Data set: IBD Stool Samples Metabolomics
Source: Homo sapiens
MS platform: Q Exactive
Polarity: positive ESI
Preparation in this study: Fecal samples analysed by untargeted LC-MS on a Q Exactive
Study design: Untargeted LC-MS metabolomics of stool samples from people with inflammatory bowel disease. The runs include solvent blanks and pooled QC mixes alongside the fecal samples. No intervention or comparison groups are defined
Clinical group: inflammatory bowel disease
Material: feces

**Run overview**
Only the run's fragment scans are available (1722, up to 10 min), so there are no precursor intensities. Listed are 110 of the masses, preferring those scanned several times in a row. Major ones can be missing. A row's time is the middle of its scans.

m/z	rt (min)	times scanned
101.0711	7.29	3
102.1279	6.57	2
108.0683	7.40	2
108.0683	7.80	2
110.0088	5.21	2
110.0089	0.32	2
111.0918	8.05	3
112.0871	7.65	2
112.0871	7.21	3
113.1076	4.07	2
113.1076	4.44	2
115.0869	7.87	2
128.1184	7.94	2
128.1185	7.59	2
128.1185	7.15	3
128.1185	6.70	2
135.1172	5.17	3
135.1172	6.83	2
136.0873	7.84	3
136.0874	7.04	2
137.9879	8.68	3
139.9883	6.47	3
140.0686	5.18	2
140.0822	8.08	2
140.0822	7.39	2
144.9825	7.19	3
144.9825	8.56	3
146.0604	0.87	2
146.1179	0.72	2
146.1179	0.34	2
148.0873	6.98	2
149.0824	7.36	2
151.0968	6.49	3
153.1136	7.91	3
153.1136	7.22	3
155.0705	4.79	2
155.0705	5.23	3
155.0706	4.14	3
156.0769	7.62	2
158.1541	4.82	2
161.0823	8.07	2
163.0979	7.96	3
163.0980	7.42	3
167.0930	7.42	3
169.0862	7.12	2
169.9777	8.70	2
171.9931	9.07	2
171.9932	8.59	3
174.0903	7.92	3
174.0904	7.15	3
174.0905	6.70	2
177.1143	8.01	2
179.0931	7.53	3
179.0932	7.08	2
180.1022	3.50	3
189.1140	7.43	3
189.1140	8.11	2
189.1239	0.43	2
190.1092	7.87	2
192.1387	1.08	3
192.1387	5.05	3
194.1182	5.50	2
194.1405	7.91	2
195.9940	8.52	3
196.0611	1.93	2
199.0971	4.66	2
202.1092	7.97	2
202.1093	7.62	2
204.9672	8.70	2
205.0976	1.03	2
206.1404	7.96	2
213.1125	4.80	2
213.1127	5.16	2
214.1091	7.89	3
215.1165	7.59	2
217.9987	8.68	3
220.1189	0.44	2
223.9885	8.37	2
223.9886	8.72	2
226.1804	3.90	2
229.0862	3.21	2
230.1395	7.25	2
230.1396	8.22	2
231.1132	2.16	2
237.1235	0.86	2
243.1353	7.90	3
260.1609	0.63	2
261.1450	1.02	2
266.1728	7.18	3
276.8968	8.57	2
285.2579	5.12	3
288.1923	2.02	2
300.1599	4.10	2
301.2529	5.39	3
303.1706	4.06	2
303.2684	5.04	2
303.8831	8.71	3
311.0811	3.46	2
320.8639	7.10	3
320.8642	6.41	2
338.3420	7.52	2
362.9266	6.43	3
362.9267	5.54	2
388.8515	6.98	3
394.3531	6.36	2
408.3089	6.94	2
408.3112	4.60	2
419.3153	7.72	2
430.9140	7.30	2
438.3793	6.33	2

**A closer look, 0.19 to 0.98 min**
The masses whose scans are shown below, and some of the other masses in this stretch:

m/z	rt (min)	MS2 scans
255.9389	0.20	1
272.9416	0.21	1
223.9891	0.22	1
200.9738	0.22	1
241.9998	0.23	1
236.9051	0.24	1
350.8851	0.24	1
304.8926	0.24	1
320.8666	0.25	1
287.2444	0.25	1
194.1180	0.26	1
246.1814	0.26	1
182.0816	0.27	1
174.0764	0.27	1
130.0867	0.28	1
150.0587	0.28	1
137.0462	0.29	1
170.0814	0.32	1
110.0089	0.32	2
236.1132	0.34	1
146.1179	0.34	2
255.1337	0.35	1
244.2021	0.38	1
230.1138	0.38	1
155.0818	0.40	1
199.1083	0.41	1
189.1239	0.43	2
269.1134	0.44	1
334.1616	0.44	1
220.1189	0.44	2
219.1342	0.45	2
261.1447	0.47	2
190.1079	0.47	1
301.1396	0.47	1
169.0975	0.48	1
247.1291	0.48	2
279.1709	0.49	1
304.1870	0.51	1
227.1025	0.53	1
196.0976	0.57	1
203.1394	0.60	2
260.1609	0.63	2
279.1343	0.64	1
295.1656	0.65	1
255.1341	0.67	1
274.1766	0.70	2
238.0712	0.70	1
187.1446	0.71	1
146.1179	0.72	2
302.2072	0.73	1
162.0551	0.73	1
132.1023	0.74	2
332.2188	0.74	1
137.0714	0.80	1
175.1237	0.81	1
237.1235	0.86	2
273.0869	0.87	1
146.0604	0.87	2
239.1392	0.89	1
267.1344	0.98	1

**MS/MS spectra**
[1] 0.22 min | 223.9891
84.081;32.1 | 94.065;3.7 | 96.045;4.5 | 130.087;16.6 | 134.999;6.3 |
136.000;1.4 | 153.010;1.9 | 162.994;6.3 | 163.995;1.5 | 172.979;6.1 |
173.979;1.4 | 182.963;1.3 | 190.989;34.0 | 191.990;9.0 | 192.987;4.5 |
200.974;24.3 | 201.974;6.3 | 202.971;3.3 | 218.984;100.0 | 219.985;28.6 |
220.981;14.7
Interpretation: Reads as metal adduct ion. (p = 0.58)

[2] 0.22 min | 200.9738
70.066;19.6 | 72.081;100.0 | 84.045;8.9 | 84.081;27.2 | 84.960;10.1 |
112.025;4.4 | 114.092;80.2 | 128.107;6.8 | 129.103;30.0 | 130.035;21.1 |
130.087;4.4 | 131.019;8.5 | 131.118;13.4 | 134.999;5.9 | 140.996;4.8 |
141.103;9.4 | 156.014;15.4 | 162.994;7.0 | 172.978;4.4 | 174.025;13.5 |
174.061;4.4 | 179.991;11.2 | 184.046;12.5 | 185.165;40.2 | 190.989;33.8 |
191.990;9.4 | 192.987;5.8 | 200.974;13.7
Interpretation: Unassigned.

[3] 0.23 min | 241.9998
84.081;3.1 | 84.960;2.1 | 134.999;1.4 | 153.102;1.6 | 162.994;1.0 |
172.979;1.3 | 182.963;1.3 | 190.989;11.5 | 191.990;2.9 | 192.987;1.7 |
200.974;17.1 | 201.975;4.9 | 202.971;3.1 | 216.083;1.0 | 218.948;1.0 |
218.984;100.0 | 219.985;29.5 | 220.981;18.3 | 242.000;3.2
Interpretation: Reads as inorganic or metal-containing ion. (p = 0.80)

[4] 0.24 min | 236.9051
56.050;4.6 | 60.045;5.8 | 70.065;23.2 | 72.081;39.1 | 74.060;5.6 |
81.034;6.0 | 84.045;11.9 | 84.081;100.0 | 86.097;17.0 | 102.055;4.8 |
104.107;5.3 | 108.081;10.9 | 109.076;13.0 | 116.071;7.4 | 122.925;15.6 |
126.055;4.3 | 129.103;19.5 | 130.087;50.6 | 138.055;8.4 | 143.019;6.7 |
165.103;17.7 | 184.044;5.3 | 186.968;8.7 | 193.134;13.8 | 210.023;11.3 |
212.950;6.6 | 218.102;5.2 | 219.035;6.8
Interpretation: No annotation.

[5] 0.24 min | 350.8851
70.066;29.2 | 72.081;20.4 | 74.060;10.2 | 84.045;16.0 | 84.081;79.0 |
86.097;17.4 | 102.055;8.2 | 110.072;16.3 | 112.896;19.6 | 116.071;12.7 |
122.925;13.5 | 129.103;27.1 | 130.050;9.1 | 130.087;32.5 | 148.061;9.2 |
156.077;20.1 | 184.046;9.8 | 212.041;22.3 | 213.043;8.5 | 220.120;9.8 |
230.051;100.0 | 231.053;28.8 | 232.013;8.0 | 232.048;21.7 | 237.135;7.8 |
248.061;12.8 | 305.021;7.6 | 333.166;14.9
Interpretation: Reads as inorganic or metal-containing ion. This scan alone may not settle the call. (p = 0.78)

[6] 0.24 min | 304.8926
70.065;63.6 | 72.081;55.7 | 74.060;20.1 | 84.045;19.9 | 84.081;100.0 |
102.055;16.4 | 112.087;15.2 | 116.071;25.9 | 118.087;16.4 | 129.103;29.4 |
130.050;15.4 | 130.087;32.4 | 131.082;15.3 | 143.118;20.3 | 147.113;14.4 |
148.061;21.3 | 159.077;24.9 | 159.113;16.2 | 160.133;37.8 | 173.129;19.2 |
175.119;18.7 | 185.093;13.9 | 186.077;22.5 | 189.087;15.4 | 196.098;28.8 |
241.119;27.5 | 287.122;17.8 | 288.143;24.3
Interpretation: Reads as inorganic or metal-containing ion. This scan alone may not settle the call. (p = 0.78)

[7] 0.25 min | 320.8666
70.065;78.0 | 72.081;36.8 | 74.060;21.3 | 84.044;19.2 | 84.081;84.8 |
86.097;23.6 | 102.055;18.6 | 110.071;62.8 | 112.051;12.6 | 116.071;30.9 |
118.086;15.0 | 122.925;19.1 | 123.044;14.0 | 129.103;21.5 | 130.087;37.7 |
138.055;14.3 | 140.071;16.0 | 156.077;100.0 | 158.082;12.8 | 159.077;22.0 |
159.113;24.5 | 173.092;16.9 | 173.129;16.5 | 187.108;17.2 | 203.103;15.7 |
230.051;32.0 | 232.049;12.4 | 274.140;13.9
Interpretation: Reads as inorganic or metal-containing ion. This scan alone may not settle the call. (p = 0.72)

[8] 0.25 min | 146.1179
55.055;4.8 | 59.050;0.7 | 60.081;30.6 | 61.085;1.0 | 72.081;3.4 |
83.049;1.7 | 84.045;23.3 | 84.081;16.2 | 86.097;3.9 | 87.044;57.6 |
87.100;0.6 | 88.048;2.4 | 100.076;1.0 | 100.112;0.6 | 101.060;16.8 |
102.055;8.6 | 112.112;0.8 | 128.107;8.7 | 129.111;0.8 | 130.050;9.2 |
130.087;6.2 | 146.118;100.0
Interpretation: Composition C7H16NO2+; not identified further. (p = 1.00).
Peak formulas, by exact mass: m/z 146.118 C7H16NO2+ precursor | m/z 130.087 C6H12NO2+ (CH4 lost) | m/z 128.107 C7H14NO+ (H2O lost) | m/z 102.055 C4H8NO2+ (C3H8 lost) | m/z 101.060 C5H9O2+ (C2H7N lost) | m/z 87.044 C4H7O2+ (C3H9N lost) | m/z 86.097 C5H12N+ (C2H4O2 lost) | m/z 84.081 C5H10N+ (C2H6O2 lost) | m/z 84.045 C4H6NO+ | m/z 72.081 C4H10N+ (C3H6O2 lost) | m/z 60.081 C3H10N+ (C4H6O2 lost) | m/z 55.055 C4H7+ (C3H9NO2 lost)

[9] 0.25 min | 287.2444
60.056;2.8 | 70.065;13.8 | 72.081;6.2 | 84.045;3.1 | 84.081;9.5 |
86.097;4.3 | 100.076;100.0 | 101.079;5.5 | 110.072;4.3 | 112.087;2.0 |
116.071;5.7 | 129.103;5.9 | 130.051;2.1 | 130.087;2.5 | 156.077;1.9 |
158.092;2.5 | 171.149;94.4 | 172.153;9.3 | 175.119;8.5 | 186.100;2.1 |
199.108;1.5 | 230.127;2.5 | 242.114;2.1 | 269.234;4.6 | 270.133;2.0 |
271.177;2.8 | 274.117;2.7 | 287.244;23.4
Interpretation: [M+H]+ of C14H30N4O2, probably N1,N12-Diacetylspermine, CC(=O)NCCCNCCCCNCCCNC(C)=O. (p = 0.71). Likely class: Carboximidic acids and derivatives.
Chance of each structure for C14H30N4O2 [M+H]+: 0.71 N1,N12-Diacetylspermine, CC(=O)NCCCNCCCCNCCCNC(C)=O | 0.29 not listed
Peak formulas, by exact mass: m/z 287.244 C14H31N4O2+ precursor | m/z 269.234 C14H29N4O+ (H2O lost) | m/z 175.119 C6H15N4O2+ | m/z 171.149 C9H19N2O+ from *CCCCNCCCNC(C)=O | m/z 129.103 C6H13N2O+ from *CNCCCNC(C)=O | m/z 116.071 C5H10NO2+ | m/z 110.072 C5H8N3+ | m/z 100.076 C5H10NO+ from *CCCNC(C)=O | m/z 86.097 C5H12N+ | m/z 84.081 C5H10N+ | m/z 72.081 C4H10N+ | m/z 70.065 C4H8N+

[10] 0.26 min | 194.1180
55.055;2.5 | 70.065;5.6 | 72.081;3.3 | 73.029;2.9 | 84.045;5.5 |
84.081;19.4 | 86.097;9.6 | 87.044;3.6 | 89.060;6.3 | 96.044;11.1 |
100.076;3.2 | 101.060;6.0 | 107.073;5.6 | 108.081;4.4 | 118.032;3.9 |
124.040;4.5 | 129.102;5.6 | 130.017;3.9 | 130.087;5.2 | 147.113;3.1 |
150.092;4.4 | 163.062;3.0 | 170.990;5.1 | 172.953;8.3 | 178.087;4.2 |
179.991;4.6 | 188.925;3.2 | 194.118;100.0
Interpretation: Likely formula C11H15NO2 ([M+H]+, ion C11H16NO2+). (p = 0.74).
Peak formulas, by exact mass: m/z 194.118 C11H16NO2+ precursor | m/z 178.087 C10H12NO2+ (CH4 lost) | m/z 150.092 C9H12NO+ (C2H4O lost) | m/z 130.087 C6H12NO2+ (C5H4 lost) | m/z 124.040 C6H6NO2+ (C5H10 lost) | m/z 108.081 C7H10N+ (C4H6O2 lost) | m/z 107.073 C7H9N+• | m/z 101.060 C5H9O2+ (C6H7N lost) | m/z 100.076 C5H10NO+ (C6H6O lost) | m/z 96.044 C5H6NO+ (C6H10O lost) | m/z 87.044 C4H7O2+ | m/z 86.097 C5H12N+ | m/z 84.081 C5H10N+ | m/z 84.045 C4H6NO+ | m/z 73.029 C3H5O2+ | m/z 72.081 C4H10N+ | m/z 70.065 C4H8N+ | m/z 55.055 C4H7+

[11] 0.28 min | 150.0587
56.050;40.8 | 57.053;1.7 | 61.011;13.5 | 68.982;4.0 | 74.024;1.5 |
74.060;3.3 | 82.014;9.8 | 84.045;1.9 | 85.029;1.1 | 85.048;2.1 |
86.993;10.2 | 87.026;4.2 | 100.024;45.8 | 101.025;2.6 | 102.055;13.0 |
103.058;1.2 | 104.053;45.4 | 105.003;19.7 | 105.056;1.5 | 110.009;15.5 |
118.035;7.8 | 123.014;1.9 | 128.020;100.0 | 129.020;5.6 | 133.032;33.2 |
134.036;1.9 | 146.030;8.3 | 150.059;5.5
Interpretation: Composition C5H12NO2S+; not identified further. Much of the strong signal is not assigned to this ion.

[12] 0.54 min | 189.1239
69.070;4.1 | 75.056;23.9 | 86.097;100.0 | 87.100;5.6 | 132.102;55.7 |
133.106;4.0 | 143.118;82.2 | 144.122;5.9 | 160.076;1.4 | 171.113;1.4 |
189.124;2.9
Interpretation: Likely formula C8H16N2O3 ([M+H]+, ion C8H17N2O3+). (p = 0.97). Likely class: Carboxylic acids and derivatives.
Chance of each structure for C8H16N2O3 [M+H]+: 0.15 Gly-Ile, CCC(C)C(NC(=O)CN)C(=O)O | 0.12 Gly-Leu, CC(C)CC(NC(=O)CN)C(=O)O | 0.73 not listed
Peak formulas, by exact mass: m/z 189.124 C8H17N2O3+ precursor | m/z 143.118 C7H15N2O+ (CH2O2 lost) | m/z 132.102 C6H14NO2+ (C2H3NO lost) | m/z 86.097 C5H12N+ | m/z 75.056 C2H7N2O+ | m/z 69.070 C5H9+

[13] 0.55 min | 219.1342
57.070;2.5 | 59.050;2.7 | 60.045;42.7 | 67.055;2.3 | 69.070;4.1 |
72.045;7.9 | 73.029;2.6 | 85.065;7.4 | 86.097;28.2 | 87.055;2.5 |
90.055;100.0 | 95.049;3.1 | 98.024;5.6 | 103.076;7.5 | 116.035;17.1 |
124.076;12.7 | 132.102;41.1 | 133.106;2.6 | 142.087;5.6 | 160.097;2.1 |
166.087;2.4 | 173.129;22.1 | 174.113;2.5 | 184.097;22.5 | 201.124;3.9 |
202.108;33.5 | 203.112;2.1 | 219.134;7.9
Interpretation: Likely formula C9H18N2O4 ([M+H]+, ion C9H19N2O4+). (p = 0.96). Likely class: Carboxylic acids and derivatives.
Chance of each structure for C9H18N2O4 [M+H]+: 0.47 Pantothenamide, CC(C)(CO)C(O)C(=O)NCCC(N)=O | 0.04 CC(C)(CN)C(O)C(=O)NCCC(=O)O | 0.49 not listed
Peak formulas, by exact mass: m/z 219.134 C9H19N2O4+ precursor | m/z 202.108 C9H16NO4+ (NH3 lost) | m/z 184.097 C9H14NO3+ (H2O + NH3 lost) | m/z 173.129 C8H17N2O2+ (CH2O2 lost) | m/z 142.087 C7H12NO2+ (C2H7NO2 lost) | m/z 132.102 C6H14NO2+ (C3H5NO2 lost) | m/z 124.076 C7H10NO+ | m/z 116.035 C4H6NO3+ | m/z 103.076 C5H11O2+ | m/z 98.024 C4H4NO2+ | m/z 90.055 C3H8NO2+ | m/z 86.097 C5H12N+ | m/z 85.065 C5H9O+ | m/z 72.045 C3H6NO+ | m/z 69.070 C5H9+ | m/z 60.045 C2H6NO+

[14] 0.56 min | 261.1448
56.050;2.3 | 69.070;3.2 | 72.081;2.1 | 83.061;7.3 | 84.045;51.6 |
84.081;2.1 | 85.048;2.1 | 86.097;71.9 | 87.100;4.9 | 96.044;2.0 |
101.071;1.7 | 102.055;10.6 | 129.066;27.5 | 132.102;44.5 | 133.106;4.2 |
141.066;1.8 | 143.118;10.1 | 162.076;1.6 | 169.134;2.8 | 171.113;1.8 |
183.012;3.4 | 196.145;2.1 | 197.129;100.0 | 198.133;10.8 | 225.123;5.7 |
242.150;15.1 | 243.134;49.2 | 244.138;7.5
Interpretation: Likely formula C11H20N2O5 ([M+H]+, ion C11H21N2O5+). (p = 0.99). Likely class: Carboxylic acids and derivatives.
Chance of each structure for C11H20N2O5 [M+H]+: 0.43 glutamylisoleucine, CCC(C)C(NC(=O)C(N)CCC(=O)O)C(=O)O | 0.03 Glu-Leu, CC(C)CC(NC(=O)C(N)CCC(=O)O)C(=O)O | 0.03 gamma-Glu-Ile, CCC(C)C(NC(=O)CCC(N)C(=O)O)C(=O)O | 0.51 not listed
Peak formulas, by exact mass: m/z 243.134 C11H19N2O4+ (H2O lost) | m/z 225.123 C11H17N2O3+ (2 H2O lost) | m/z 197.129 C10H17N2O2+ (CH2O2 + H2O lost) | m/z 143.118 C7H15N2O+ | m/z 132.102 C6H14NO2+ | m/z 129.066 C5H9N2O2+ | m/z 102.055 C4H8NO2+ | m/z 86.097 C5H12N+ | m/z 84.045 C4H6NO+ | m/z 83.061 C4H7N2+

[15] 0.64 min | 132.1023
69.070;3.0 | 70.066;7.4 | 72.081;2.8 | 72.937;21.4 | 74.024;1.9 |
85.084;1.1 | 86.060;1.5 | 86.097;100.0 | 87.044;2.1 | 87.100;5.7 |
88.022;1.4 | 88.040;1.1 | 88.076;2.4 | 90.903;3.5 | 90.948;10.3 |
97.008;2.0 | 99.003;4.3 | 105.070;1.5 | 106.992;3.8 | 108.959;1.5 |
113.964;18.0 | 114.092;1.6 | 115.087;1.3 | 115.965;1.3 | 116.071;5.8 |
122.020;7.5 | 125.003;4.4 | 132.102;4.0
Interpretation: Likely formula C6H13NO2 ([M+H]+, ion C6H14NO2+). (p = 0.98). Likely class: Carboxylic acids and derivatives.
Chance of each structure for C6H13NO2 [M+H]+: 0.14 Leucine, CC(C)CC(N)C(=O)O | 0.12 Isoleucine, CCC(C)C(N)C(=O)O | 0.05 Norleucine, CCCCC(N)C(=O)O | 0.69 not listed
Peak formulas, by exact mass: m/z 132.102 C6H14NO2+ precursor | m/z 116.071 C5H10NO2+ (CH4 lost) | m/z 86.097 C5H12N+ (CH2O2 lost) | m/z 70.066 C4H8N+ (C2H6O2 lost)

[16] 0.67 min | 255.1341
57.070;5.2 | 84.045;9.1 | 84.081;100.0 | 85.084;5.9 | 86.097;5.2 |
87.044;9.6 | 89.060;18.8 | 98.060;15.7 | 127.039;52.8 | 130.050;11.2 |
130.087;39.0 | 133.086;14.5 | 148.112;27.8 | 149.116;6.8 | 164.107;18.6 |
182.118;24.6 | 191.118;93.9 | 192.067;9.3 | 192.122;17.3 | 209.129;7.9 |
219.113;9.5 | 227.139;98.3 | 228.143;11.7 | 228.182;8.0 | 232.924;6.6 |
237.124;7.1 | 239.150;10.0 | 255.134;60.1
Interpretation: Composition C12H19N2O4+; not identified further. (p = 0.96). Likely class: Carboxylic acids and derivatives.
Peak formulas, by exact mass: m/z 255.134 C12H19N2O4+ precursor | m/z 237.124 C12H17N2O3+ (H2O lost) | m/z 227.139 C11H19N2O3+ (CO lost) | m/z 219.113 C12H15N2O2+ (2 H2O lost) | m/z 209.129 C11H17N2O2+ (CH2O2 lost) | m/z 192.067 C10H10NO3+ | m/z 191.118 C11H15N2O+ (CH2O2 + H2O lost) | m/z 182.118 C10H16NO2+ (C2H3NO2 lost) | m/z 164.107 C10H14NO+ (C2H5NO3 lost) | m/z 148.112 C10H14N+ | m/z 133.086 C6H13O3+ | m/z 130.087 C6H12NO2+ | m/z 130.050 C5H8NO3+ | m/z 127.039 C6H7O3+ | m/z 98.060 C5H8NO+ | m/z 89.060 C4H9O2+ | m/z 87.044 C4H7O2+ | m/z 86.097 C5H12N+ | m/z 84.081 C5H10N+ | m/z 84.045 C4H6NO+ | m/z 57.070 C4H9+

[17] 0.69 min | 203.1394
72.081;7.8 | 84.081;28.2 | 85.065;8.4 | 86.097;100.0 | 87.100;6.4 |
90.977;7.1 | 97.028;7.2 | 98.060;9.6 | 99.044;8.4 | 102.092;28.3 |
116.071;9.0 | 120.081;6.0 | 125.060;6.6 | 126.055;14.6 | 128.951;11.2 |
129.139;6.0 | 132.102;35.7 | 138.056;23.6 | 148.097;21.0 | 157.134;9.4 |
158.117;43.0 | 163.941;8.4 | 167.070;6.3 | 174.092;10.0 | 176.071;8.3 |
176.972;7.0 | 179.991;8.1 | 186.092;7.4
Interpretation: Likely formula C9H18N2O3 ([M+H]+, ion C9H19N2O3+). (p = 0.99).
Chance of each structure for C9H18N2O3 [M+H]+: 0.20 Ala-Leu, CC(C)CC(NC(=O)C(C)N)C(=O)O | 0.06 Ala-Ile, CCC(C)C(NC(=O)C(C)N)C(=O)O | 0.03 Leu-ala, CC(C)CC(N)C(=O)NC(C)C(=O)O | 0.71 not listed
Peak formulas, by exact mass: m/z 158.117 C8H16NO2+ (CH3NO lost) | m/z 157.134 C8H17N2O+ (CH2O2 lost) | m/z 148.097 C6H14NO3+ (C3H5N lost) | m/z 132.102 C6H14NO2+ (C3H5NO lost) | m/z 129.139 C7H17N2+ (C2H2O3 lost) | m/z 126.055 C6H8NO2+ | m/z 125.060 C7H9O2+ | m/z 120.081 C8H10N+ | m/z 116.071 C5H10NO2+ (C4H9NO lost) | m/z 102.092 C5H12NO+ | m/z 99.044 C5H7O2+ | m/z 98.060 C5H8NO+ | m/z 97.028 C5H5O2+ | m/z 86.097 C5H12N+ | m/z 85.065 C5H9O+ | m/z 84.081 C5H10N+ | m/z 72.081 C4H10N+

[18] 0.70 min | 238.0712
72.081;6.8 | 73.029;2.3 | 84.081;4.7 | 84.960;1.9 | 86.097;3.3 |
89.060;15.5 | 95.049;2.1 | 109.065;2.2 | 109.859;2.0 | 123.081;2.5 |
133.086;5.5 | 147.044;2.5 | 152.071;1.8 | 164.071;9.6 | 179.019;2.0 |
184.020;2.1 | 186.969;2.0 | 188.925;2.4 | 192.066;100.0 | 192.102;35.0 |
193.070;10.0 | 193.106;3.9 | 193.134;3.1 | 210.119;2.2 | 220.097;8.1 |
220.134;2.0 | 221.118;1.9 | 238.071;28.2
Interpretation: Likely formula C11H11NO5 ([M+H]+, ion C11H12NO5+). (p = 0.93).
Peak formulas, by exact mass: m/z 238.071 C11H12NO5+ precursor | m/z 192.066 C10H10NO3+ (CH2O2 lost) | m/z 164.071 C9H10NO2+ (C2H2O3 lost)

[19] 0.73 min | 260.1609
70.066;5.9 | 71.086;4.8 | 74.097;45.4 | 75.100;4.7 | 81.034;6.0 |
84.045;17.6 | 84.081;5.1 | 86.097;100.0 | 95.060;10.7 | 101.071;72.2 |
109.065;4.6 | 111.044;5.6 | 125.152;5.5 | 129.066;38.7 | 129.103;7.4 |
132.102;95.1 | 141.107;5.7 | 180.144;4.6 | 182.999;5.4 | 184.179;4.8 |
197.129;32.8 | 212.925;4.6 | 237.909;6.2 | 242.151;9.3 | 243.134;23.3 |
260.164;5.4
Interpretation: Likely formula C11H21N3O4 ([M+H]+, ion C11H22N3O4+). (p = 0.96). Likely class: Carboxylic acids and derivatives.
Peak formulas, by exact mass: m/z 260.164 C11H22N3O4+ precursor | m/z 243.134 C11H19N2O4+ (NH3 lost) | m/z 242.151 C11H20N3O3+ (H2O lost) | m/z 197.129 C10H17N2O2+ (CH5NO2 lost) | m/z 132.102 C6H14NO2+ | m/z 129.103 C6H13N2O+ | m/z 129.066 C5H9N2O2+ | m/z 111.044 C6H7O2+ | m/z 109.065 C7H9O+ | m/z 101.071 C4H9N2O+ | m/z 95.060 C5H7N2+ | m/z 86.097 C5H12N+ | m/z 84.081 C5H10N+ | m/z 84.045 C4H6NO+ | m/z 81.034 C5H5O+ | m/z 74.097 C4H12N+ | m/z 71.086 C5H11+ | m/z 70.066 C4H8N+

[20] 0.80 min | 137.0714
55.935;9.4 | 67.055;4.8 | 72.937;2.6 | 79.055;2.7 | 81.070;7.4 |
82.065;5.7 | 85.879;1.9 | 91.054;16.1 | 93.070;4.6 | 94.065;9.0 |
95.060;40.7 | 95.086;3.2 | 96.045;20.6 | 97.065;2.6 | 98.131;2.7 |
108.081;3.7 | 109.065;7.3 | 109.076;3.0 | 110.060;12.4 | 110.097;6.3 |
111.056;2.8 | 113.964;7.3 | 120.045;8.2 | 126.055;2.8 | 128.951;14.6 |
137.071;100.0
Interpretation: Composition C7H9N2O+; not identified further. (p = 0.91).
Peak formulas, by exact mass: m/z 137.071 C7H9N2O+ precursor | m/z 120.045 C7H6NO+ (NH3 lost) | m/z 111.056 C5H7N2O+ (C2H2 lost) | m/z 110.060 C6H8NO+ (HCN lost) | m/z 109.076 C6H9N2+ (CO lost) | m/z 96.045 C5H6NO+ (C2H3N lost) | m/z 95.060 C5H7N2+ (C2H2O lost) | m/z 94.065 C6H8N+ (HNCO lost) | m/z 82.065 C5H8N+ (C2HNO lost) | m/z 81.070 C6H9+ (CN2O lost) | m/z 79.055 C6H7+ (CH2N2O lost) | m/z 67.055 C5H7+ (C2H2N2O lost)

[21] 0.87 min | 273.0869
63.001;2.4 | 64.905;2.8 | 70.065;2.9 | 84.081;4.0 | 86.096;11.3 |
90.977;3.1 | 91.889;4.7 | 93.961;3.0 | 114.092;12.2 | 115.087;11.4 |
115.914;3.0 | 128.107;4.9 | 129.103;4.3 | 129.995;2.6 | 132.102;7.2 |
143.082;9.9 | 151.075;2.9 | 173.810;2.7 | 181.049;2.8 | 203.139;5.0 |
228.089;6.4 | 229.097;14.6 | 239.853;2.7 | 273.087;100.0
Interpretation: Neutral losses: CO2 to 229.097. Fragments with one fitting formula: 143.082 C6H11N2O2+, 132.102 C6H14NO2+, 129.103 C6H13N2O+, 115.087 C5H11N2O+, 70.065 C4H8N+. Commonly read as 70.065 (proline immonium), though other structures fit. Candidate ion formulas, none certain: C14H13N2O4+, score 0.23.

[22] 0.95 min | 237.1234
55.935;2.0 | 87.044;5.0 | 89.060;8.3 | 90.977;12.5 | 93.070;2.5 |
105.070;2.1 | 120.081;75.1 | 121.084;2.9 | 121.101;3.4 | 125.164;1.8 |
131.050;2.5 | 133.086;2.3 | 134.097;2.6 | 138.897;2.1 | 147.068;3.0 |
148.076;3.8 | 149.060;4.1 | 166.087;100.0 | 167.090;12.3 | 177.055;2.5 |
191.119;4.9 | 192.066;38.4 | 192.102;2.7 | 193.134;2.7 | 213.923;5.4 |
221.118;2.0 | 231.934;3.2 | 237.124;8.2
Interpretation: Composition C12H17N2O3+; not identified further. (p = 1.00). Likely class: Carboxylic acids and derivatives.
Chance of each structure for C12H16N2O3 [M+H]+: 0.29 Ala-phe, CC(N)C(=O)NC(Cc1ccccc1)C(=O)O | 0.08 2-(ethylcarbamoylamino)-3-phenylpropanoic acid, CCNC(=O)NC(Cc1ccccc1)C(=O)O | 0.03 beta-Ala-Phe, NCCC(=O)NC(Cc1ccccc1)C(=O)O | 0.60 not listed
Peak formulas, by exact mass: m/z 237.124 C12H17N2O3+ precursor | m/z 192.066 C10H10NO3+ (C2H7N lost) | m/z 191.119 C11H15N2O+ (CH2O2 lost) | m/z 166.087 C9H12NO2+ (C3H5NO lost) | m/z 149.060 C9H9O2+ (C3H8N2O lost) | m/z 120.081 C8H10N+ | m/z 87.044 C4H7O2+

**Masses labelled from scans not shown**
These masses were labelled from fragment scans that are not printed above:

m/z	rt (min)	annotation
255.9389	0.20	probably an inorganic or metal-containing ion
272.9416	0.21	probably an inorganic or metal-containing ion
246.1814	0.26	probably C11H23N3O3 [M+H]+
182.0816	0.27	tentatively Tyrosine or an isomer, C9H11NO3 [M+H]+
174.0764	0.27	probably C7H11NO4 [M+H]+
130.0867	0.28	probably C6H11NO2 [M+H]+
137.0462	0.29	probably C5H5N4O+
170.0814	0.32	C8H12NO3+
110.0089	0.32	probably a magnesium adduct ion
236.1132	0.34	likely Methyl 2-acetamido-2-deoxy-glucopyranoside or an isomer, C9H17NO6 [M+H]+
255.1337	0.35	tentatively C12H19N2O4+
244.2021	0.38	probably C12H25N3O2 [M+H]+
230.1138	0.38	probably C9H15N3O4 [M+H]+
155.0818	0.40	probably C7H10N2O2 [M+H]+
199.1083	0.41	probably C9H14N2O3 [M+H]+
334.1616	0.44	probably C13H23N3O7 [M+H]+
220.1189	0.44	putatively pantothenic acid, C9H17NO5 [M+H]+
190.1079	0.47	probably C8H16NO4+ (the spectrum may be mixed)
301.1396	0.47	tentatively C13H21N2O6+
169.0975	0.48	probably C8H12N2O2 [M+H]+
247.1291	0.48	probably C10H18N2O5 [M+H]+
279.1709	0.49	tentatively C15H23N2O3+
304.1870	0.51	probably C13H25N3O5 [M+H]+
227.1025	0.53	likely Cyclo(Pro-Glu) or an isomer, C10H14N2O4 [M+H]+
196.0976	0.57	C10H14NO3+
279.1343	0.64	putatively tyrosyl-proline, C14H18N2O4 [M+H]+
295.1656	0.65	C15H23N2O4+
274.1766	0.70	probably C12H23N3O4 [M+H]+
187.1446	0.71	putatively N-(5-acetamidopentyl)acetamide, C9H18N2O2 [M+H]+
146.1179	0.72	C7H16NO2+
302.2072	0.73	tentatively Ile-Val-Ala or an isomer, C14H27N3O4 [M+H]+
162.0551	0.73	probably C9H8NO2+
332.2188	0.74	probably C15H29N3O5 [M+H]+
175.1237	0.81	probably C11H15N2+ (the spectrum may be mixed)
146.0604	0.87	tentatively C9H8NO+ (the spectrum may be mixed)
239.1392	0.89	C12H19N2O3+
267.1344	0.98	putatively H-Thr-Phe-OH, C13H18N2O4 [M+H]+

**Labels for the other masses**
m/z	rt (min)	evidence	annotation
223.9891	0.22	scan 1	probably a metal adduct ion
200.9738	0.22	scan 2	unknown
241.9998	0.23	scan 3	probably an inorganic or metal-containing ion
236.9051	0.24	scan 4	unknown
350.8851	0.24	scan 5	probably an inorganic or metal-containing ion
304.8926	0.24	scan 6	probably an inorganic or metal-containing ion
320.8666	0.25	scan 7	probably an inorganic or metal-containing ion
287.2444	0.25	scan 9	likely N1,N12-Diacetylspermine, C14H30N4O2 [M+H]+
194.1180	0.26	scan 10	probably C11H15NO2 [M+H]+
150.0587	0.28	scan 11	probably C5H12NO2S+ (the spectrum may be mixed)
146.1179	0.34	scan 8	C7H16NO2+
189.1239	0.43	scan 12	probably C8H16N2O3 [M+H]+
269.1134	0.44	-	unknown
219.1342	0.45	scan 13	probably C9H18N2O4 [M+H]+
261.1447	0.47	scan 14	probably C11H20N2O5 [M+H]+
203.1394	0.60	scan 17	probably C9H18N2O3 [M+H]+
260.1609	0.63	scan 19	probably C11H21N3O4 [M+H]+
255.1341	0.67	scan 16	C12H19N2O4+
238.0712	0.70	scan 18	probably C11H11NO5 [M+H]+
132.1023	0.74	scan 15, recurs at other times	probably C6H13NO2 [M+H]+ (perhaps background, or a peak's tail)
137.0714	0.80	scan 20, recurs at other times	C7H9N2O+ (perhaps background, or a peak's tail)
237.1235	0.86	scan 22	C12H17N2O3+
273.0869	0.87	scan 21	unknown